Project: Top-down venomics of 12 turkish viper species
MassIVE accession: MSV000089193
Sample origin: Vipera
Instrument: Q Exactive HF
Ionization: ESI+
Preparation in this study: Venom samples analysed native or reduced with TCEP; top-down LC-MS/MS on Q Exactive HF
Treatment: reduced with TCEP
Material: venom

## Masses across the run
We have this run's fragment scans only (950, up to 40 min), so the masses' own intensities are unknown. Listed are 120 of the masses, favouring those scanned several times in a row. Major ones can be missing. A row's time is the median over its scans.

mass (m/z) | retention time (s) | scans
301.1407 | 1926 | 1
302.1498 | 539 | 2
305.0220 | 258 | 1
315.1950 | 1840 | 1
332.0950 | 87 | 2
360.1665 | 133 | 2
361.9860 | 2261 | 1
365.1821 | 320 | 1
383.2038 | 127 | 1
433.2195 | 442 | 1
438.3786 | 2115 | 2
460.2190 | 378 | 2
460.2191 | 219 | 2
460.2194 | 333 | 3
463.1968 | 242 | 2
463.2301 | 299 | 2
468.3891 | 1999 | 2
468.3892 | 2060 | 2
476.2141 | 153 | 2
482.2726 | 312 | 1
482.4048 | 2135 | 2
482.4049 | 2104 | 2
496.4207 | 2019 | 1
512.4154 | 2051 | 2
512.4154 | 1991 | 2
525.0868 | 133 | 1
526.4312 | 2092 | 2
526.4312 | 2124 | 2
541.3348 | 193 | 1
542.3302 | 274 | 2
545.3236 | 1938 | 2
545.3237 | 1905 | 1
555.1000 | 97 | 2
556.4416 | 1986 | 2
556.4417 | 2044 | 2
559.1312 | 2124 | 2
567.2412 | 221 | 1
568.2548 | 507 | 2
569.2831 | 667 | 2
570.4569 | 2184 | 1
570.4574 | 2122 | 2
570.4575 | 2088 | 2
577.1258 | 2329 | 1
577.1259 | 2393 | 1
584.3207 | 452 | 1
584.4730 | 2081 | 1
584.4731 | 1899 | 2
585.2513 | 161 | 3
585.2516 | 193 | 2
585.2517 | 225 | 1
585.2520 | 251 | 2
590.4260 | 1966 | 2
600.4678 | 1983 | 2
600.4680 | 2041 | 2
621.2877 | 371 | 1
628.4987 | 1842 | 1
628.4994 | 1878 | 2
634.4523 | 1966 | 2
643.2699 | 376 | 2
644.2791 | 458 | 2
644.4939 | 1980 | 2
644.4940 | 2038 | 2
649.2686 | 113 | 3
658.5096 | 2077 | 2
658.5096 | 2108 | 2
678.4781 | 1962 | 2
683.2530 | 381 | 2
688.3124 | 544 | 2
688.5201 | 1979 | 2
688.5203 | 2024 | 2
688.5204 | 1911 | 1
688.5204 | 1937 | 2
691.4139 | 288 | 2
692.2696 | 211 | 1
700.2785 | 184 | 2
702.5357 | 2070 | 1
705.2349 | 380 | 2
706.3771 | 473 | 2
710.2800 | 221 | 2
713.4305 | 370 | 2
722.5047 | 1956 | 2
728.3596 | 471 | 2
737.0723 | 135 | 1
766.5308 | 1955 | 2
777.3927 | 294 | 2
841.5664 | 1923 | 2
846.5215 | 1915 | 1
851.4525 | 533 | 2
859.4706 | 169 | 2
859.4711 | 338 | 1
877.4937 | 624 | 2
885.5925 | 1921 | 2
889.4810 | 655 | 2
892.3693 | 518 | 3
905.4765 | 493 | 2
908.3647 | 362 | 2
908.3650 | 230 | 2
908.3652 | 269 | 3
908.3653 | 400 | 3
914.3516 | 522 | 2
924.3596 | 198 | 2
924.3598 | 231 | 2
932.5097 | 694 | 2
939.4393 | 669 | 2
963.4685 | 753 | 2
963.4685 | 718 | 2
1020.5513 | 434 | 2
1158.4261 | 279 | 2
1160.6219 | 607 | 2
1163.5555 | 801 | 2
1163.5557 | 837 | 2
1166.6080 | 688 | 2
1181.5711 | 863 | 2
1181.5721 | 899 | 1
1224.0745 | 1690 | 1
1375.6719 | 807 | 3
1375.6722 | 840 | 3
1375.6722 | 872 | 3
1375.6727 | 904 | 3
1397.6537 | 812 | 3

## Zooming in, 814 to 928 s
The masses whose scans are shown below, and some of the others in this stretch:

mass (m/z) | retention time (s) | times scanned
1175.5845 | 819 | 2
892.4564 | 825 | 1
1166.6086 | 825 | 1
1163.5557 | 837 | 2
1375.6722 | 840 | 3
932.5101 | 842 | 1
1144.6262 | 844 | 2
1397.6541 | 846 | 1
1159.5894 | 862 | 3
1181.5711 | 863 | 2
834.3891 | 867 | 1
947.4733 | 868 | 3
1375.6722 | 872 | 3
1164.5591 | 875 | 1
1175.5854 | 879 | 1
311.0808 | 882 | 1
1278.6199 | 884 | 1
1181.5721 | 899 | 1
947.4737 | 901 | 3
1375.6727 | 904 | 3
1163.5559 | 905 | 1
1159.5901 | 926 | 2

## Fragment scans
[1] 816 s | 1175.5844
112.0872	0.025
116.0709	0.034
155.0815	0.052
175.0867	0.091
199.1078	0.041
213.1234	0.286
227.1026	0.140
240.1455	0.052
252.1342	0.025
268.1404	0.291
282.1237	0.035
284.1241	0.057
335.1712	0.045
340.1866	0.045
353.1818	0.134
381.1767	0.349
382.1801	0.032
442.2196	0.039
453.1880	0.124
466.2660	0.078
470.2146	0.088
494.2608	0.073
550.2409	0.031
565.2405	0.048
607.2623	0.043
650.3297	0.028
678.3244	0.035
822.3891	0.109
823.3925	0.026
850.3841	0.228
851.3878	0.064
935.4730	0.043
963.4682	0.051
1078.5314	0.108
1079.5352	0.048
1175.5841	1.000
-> By mass alone: 116.0709 C5H10NO2+, 112.0872 C5H10N3+.

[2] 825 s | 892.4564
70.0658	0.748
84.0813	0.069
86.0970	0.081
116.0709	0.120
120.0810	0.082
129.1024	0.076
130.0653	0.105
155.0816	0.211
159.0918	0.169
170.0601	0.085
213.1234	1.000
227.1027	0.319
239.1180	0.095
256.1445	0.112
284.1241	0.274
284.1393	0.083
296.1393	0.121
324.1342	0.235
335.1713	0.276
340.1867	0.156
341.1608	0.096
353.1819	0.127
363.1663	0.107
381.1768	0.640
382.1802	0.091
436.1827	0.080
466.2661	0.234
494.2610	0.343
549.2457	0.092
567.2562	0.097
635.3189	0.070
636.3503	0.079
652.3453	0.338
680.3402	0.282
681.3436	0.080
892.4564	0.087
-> Ion C44H62N9O11+, likely [M+H]+ of C44H61N9O11; structure open. Estimated probability 0.81.
Peaks: m/z 892.4564 C44H62N9O11+ precursor | m/z 340.1867 C16H26N3O5+ | m/z 324.1342 C18H18N3O3+ | m/z 296.1393 C17H18N3O2+ | m/z 284.1393 C16H18N3O2+ | m/z 284.1241 C12H18N3O5+ | m/z 256.1445 C15H18N3O+ | m/z 239.1180 C15H15N2O+ | m/z 227.1027 C10H15N2O4+ | m/z 213.1234 C10H17N2O3+ | m/z 170.0601 C11H8NO+ | m/z 159.0918 C10H11N2+ | m/z 155.0816 C7H11N2O2+ | m/z 130.0653 C9H8N+ | m/z 129.1024 C6H13N2O+ | m/z 120.0810 C8H10N+ | m/z 116.0709 C5H10NO2+ | m/z 86.0970 C5H12N+ | m/z 84.0813 C5H10N+ | m/z 70.0658 C4H8N+

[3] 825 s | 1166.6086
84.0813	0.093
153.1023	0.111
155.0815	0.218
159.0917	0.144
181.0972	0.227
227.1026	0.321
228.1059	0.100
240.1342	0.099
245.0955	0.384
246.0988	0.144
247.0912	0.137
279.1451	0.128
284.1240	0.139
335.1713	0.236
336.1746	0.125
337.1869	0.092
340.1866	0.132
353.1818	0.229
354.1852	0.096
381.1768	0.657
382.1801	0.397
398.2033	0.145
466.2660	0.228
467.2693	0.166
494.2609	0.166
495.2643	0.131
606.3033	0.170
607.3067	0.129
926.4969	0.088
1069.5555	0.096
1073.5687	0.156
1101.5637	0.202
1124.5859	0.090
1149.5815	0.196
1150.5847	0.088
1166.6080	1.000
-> By mass alone: 159.0917 C10H11N2+, 84.0813 C5H10N+. Possible markers: 159.0917 (tryptophan immonium).

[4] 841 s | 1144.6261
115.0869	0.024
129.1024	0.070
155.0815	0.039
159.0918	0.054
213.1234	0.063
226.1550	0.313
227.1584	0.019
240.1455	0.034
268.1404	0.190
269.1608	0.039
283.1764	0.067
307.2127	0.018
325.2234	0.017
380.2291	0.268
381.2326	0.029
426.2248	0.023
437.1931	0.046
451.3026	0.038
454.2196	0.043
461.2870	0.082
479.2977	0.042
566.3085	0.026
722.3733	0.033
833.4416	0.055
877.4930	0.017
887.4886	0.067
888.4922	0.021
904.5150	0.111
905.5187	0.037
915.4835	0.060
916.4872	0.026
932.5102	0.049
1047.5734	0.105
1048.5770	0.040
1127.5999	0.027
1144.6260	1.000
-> Best ion formula, uncertain: C55H82N15O12+. Estimated probability 0.59.
Peaks: m/z 1144.6260 C55H82N15O12+ precursor | m/z 1127.5999 C55H79N14O12+ (NH3 lost) | m/z 1047.5734 C50H75N14O11+ (C5H7NO lost) | m/z 226.1550 C11H20N3O2+ | m/z 213.1234 C10H17N2O3+ | m/z 159.0918 C10H11N2+ | m/z 155.0815 C7H11N2O2+ | m/z 129.1024 C6H13N2O+ | m/z 115.0869 C5H11N2O+

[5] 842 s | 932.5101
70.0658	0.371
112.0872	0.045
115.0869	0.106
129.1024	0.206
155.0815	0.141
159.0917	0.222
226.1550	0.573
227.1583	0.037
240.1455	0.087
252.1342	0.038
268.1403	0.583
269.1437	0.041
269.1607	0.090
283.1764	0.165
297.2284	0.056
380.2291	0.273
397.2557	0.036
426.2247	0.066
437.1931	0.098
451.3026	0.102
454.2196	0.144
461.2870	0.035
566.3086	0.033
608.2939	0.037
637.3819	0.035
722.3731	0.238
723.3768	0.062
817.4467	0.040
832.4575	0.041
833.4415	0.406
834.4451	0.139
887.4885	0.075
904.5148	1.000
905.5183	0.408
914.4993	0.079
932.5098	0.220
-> Ion C45H66N13O9+, likely [M+H]+ of C45H65N13O9; structure open. Estimated probability 0.77.
Peaks: m/z 932.5098 C45H66N13O9+ precursor | m/z 914.4993 C45H64N13O8+ (H2O lost) | m/z 904.5148 C44H66N13O8+ (CO lost) | m/z 887.4885 C44H63N12O8+ (CH3NO lost) | m/z 833.4415 C40H57N12O8+ (C5H9NO lost) | m/z 832.4575 C40H58N13O7+ | m/z 297.2284 C15H29N4O2+ | m/z 226.1550 C11H20N3O2+ | m/z 159.0917 C10H11N2+ | m/z 155.0815 C7H11N2O2+ | m/z 129.1024 C6H13N2O+ | m/z 115.0869 C5H11N2O+ | m/z 112.0872 C5H10N3+ | m/z 70.0658 C4H8N+

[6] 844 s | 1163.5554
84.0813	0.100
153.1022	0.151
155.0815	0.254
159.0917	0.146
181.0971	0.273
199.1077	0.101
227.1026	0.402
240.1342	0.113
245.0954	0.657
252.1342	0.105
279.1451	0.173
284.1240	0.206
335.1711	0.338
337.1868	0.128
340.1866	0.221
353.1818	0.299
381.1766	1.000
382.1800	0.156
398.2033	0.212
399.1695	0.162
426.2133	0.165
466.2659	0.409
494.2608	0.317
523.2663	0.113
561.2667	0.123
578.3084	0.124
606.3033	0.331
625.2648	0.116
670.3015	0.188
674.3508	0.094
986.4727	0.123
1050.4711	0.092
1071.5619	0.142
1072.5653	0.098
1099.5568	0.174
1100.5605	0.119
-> By mass alone: 159.0917 C10H11N2+, 84.0813 C5H10N+.

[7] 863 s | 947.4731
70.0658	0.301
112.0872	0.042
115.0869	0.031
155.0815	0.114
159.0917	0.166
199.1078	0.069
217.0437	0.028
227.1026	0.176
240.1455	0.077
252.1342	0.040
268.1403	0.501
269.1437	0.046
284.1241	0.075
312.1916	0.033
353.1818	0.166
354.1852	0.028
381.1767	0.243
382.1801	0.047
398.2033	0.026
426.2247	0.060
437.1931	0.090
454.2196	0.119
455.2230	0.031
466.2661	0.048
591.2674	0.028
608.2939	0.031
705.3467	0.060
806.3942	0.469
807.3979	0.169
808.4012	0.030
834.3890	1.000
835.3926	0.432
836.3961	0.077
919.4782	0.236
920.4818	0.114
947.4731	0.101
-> Losses from the precursor: CO to 919.4782. By mass alone: 159.0917 C10H11N2+, 70.0658 C4H8N+. Possible markers: 159.0917 (tryptophan immonium), 70.0658 (proline immonium).

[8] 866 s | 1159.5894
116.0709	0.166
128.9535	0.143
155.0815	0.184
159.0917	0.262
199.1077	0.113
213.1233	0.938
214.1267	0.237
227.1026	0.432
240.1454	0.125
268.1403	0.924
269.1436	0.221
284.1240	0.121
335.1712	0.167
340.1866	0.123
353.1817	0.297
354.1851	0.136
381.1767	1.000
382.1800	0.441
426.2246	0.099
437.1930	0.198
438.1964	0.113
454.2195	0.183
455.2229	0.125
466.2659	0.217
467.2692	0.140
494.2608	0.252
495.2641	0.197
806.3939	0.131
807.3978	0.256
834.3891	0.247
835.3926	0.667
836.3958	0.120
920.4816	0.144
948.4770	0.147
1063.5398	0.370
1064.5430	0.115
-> By mass alone: 159.0917 C10H11N2+, 116.0709 C5H10NO2+. Possible markers: 159.0917 (tryptophan immonium).

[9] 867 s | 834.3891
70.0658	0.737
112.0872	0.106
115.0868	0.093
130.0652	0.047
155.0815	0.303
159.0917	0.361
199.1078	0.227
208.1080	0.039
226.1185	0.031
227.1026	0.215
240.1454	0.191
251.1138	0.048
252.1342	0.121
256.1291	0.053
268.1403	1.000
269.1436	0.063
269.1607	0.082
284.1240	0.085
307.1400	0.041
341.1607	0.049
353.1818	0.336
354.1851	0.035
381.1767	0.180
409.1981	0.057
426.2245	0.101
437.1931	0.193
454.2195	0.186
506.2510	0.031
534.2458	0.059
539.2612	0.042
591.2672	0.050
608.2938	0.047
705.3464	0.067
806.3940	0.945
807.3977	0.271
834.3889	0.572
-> By mass alone: 159.0917 C10H11N2+, 115.0868 C5H11N2O+, 112.0872 C5H10N3+, 70.0658 C4H8N+. Possible markers: 159.0917 (tryptophan immonium), 70.0658 (proline immonium).

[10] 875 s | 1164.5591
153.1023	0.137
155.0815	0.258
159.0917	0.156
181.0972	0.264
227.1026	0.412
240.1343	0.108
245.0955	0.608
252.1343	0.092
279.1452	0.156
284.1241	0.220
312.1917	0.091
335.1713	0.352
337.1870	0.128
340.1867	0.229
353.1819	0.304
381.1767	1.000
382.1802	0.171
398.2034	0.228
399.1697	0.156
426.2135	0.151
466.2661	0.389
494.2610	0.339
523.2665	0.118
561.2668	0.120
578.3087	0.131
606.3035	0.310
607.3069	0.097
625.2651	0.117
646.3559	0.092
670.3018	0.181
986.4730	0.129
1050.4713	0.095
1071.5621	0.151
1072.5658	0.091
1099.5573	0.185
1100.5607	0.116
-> By mass alone: 159.0917 C10H11N2+. Possible markers: 159.0917 (tryptophan immonium).

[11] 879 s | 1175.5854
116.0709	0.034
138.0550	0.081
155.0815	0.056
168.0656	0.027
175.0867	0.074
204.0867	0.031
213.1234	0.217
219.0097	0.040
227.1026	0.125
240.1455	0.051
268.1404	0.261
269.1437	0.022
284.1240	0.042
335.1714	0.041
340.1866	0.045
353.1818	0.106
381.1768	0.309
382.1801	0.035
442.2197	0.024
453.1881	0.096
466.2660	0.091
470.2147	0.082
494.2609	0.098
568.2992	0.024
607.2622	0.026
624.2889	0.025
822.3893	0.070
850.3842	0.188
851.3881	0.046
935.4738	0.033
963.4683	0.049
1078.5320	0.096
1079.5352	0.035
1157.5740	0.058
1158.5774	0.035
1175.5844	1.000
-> By mass alone: 116.0709 C5H10NO2+.

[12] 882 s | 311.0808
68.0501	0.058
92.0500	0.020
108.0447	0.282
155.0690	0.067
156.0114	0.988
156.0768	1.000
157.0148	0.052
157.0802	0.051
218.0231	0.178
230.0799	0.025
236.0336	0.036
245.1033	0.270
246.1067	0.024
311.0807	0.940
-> [M+H]+ of Sulfadimethoxine (C12H14N4O4S); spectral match. COc1cc(NS(=O)(=O)c2ccc(N)cc2)nc(OC)n1 Could also be Sulfadoxine (COc1ncnc(NS(=O)(=O)c2ccc(N)cc2)c1OC).
Peaks: m/z 311.0807 C12H15N4O4S+ precursor | m/z 245.1033 C12H13N4O2+ (H2O2S lost) | m/z 218.0231 C6H8N3O4S+ (C6H7N lost) | m/z 156.0768 C6H10N3O2+ | m/z 156.0114 C6H6NO2S+ | m/z 108.0447 C6H6NO+ | m/z 92.0500 C6H6N+

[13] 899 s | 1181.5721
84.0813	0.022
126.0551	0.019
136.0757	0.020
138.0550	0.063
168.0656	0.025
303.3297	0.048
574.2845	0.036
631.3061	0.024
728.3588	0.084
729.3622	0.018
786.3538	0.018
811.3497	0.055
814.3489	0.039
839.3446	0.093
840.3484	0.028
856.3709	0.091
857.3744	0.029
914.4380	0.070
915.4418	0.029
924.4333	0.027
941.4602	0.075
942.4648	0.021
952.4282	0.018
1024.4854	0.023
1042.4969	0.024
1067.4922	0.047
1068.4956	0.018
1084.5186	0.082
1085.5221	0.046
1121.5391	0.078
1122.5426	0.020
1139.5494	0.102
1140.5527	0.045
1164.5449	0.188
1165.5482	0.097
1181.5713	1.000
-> By mass alone: 84.0813 C5H10N+.

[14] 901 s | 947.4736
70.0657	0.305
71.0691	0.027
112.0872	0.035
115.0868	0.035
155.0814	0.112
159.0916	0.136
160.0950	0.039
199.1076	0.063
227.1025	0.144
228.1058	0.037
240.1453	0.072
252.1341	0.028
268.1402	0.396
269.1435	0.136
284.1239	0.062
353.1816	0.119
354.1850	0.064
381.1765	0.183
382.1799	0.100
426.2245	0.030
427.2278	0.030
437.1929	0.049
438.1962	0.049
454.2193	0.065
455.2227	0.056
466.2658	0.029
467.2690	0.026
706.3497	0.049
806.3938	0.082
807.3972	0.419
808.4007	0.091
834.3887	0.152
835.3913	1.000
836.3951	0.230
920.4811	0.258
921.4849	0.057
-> By mass alone: 159.0916 C10H11N2+, 70.0657 C4H8N+. Possible markers: 70.0657 (proline immonium).

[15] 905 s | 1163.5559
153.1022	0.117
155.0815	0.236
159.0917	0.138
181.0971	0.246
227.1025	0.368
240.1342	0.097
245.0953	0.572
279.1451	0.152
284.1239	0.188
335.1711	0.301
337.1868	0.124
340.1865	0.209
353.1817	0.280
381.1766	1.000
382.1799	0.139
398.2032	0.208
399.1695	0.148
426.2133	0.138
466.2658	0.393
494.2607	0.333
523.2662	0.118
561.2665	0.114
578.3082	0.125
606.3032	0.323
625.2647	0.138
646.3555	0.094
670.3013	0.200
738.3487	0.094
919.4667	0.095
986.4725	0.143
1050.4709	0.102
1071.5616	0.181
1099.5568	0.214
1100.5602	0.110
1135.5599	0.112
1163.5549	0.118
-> By mass alone: 159.0917 C10H11N2+.

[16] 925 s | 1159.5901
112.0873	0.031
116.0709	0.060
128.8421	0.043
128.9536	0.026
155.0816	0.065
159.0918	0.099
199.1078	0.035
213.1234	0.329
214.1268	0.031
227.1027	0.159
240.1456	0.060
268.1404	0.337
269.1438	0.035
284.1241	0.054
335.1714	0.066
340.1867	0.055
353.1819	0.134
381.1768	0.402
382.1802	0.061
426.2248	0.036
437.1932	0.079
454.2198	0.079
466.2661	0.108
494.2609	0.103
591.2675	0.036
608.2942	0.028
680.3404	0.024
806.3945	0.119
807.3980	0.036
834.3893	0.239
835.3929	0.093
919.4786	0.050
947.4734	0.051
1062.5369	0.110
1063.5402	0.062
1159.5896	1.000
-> By mass alone: 159.0918 C10H11N2+, 116.0709 C5H10NO2+, 112.0873 C5H10N3+. Possible markers: 159.0918 (tryptophan immonium).

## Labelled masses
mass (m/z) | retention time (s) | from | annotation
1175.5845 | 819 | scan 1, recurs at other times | not assigned (perhaps background, or a peak's tail)
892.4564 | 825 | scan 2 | probably C44H61N9O11 [M+H]+
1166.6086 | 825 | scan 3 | not assigned
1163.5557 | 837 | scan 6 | not assigned
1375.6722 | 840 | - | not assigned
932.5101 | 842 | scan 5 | probably C45H65N13O9 [M+H]+
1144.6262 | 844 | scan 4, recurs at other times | tentatively C55H82N15O12+ (perhaps background, or a peak's tail)
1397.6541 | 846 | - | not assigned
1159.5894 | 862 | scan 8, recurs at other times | not assigned (perhaps background, or a peak's tail)
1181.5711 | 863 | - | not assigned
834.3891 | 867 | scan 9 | not assigned
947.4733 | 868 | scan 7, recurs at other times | not assigned (perhaps background, or a peak's tail)
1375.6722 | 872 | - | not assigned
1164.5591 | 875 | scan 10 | not assigned
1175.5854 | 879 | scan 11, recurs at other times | not assigned (perhaps background, or a peak's tail)
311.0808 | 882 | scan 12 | putatively Sulfadimethoxine or an isomer, C12H14N4O4S [M+H]+, often an added standard
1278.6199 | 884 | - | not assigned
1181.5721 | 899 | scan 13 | not assigned
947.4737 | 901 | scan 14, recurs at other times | not assigned (perhaps background, or a peak's tail)
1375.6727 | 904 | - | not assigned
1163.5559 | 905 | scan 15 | not assigned
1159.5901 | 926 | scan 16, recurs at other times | not assigned (perhaps background, or a peak's tail)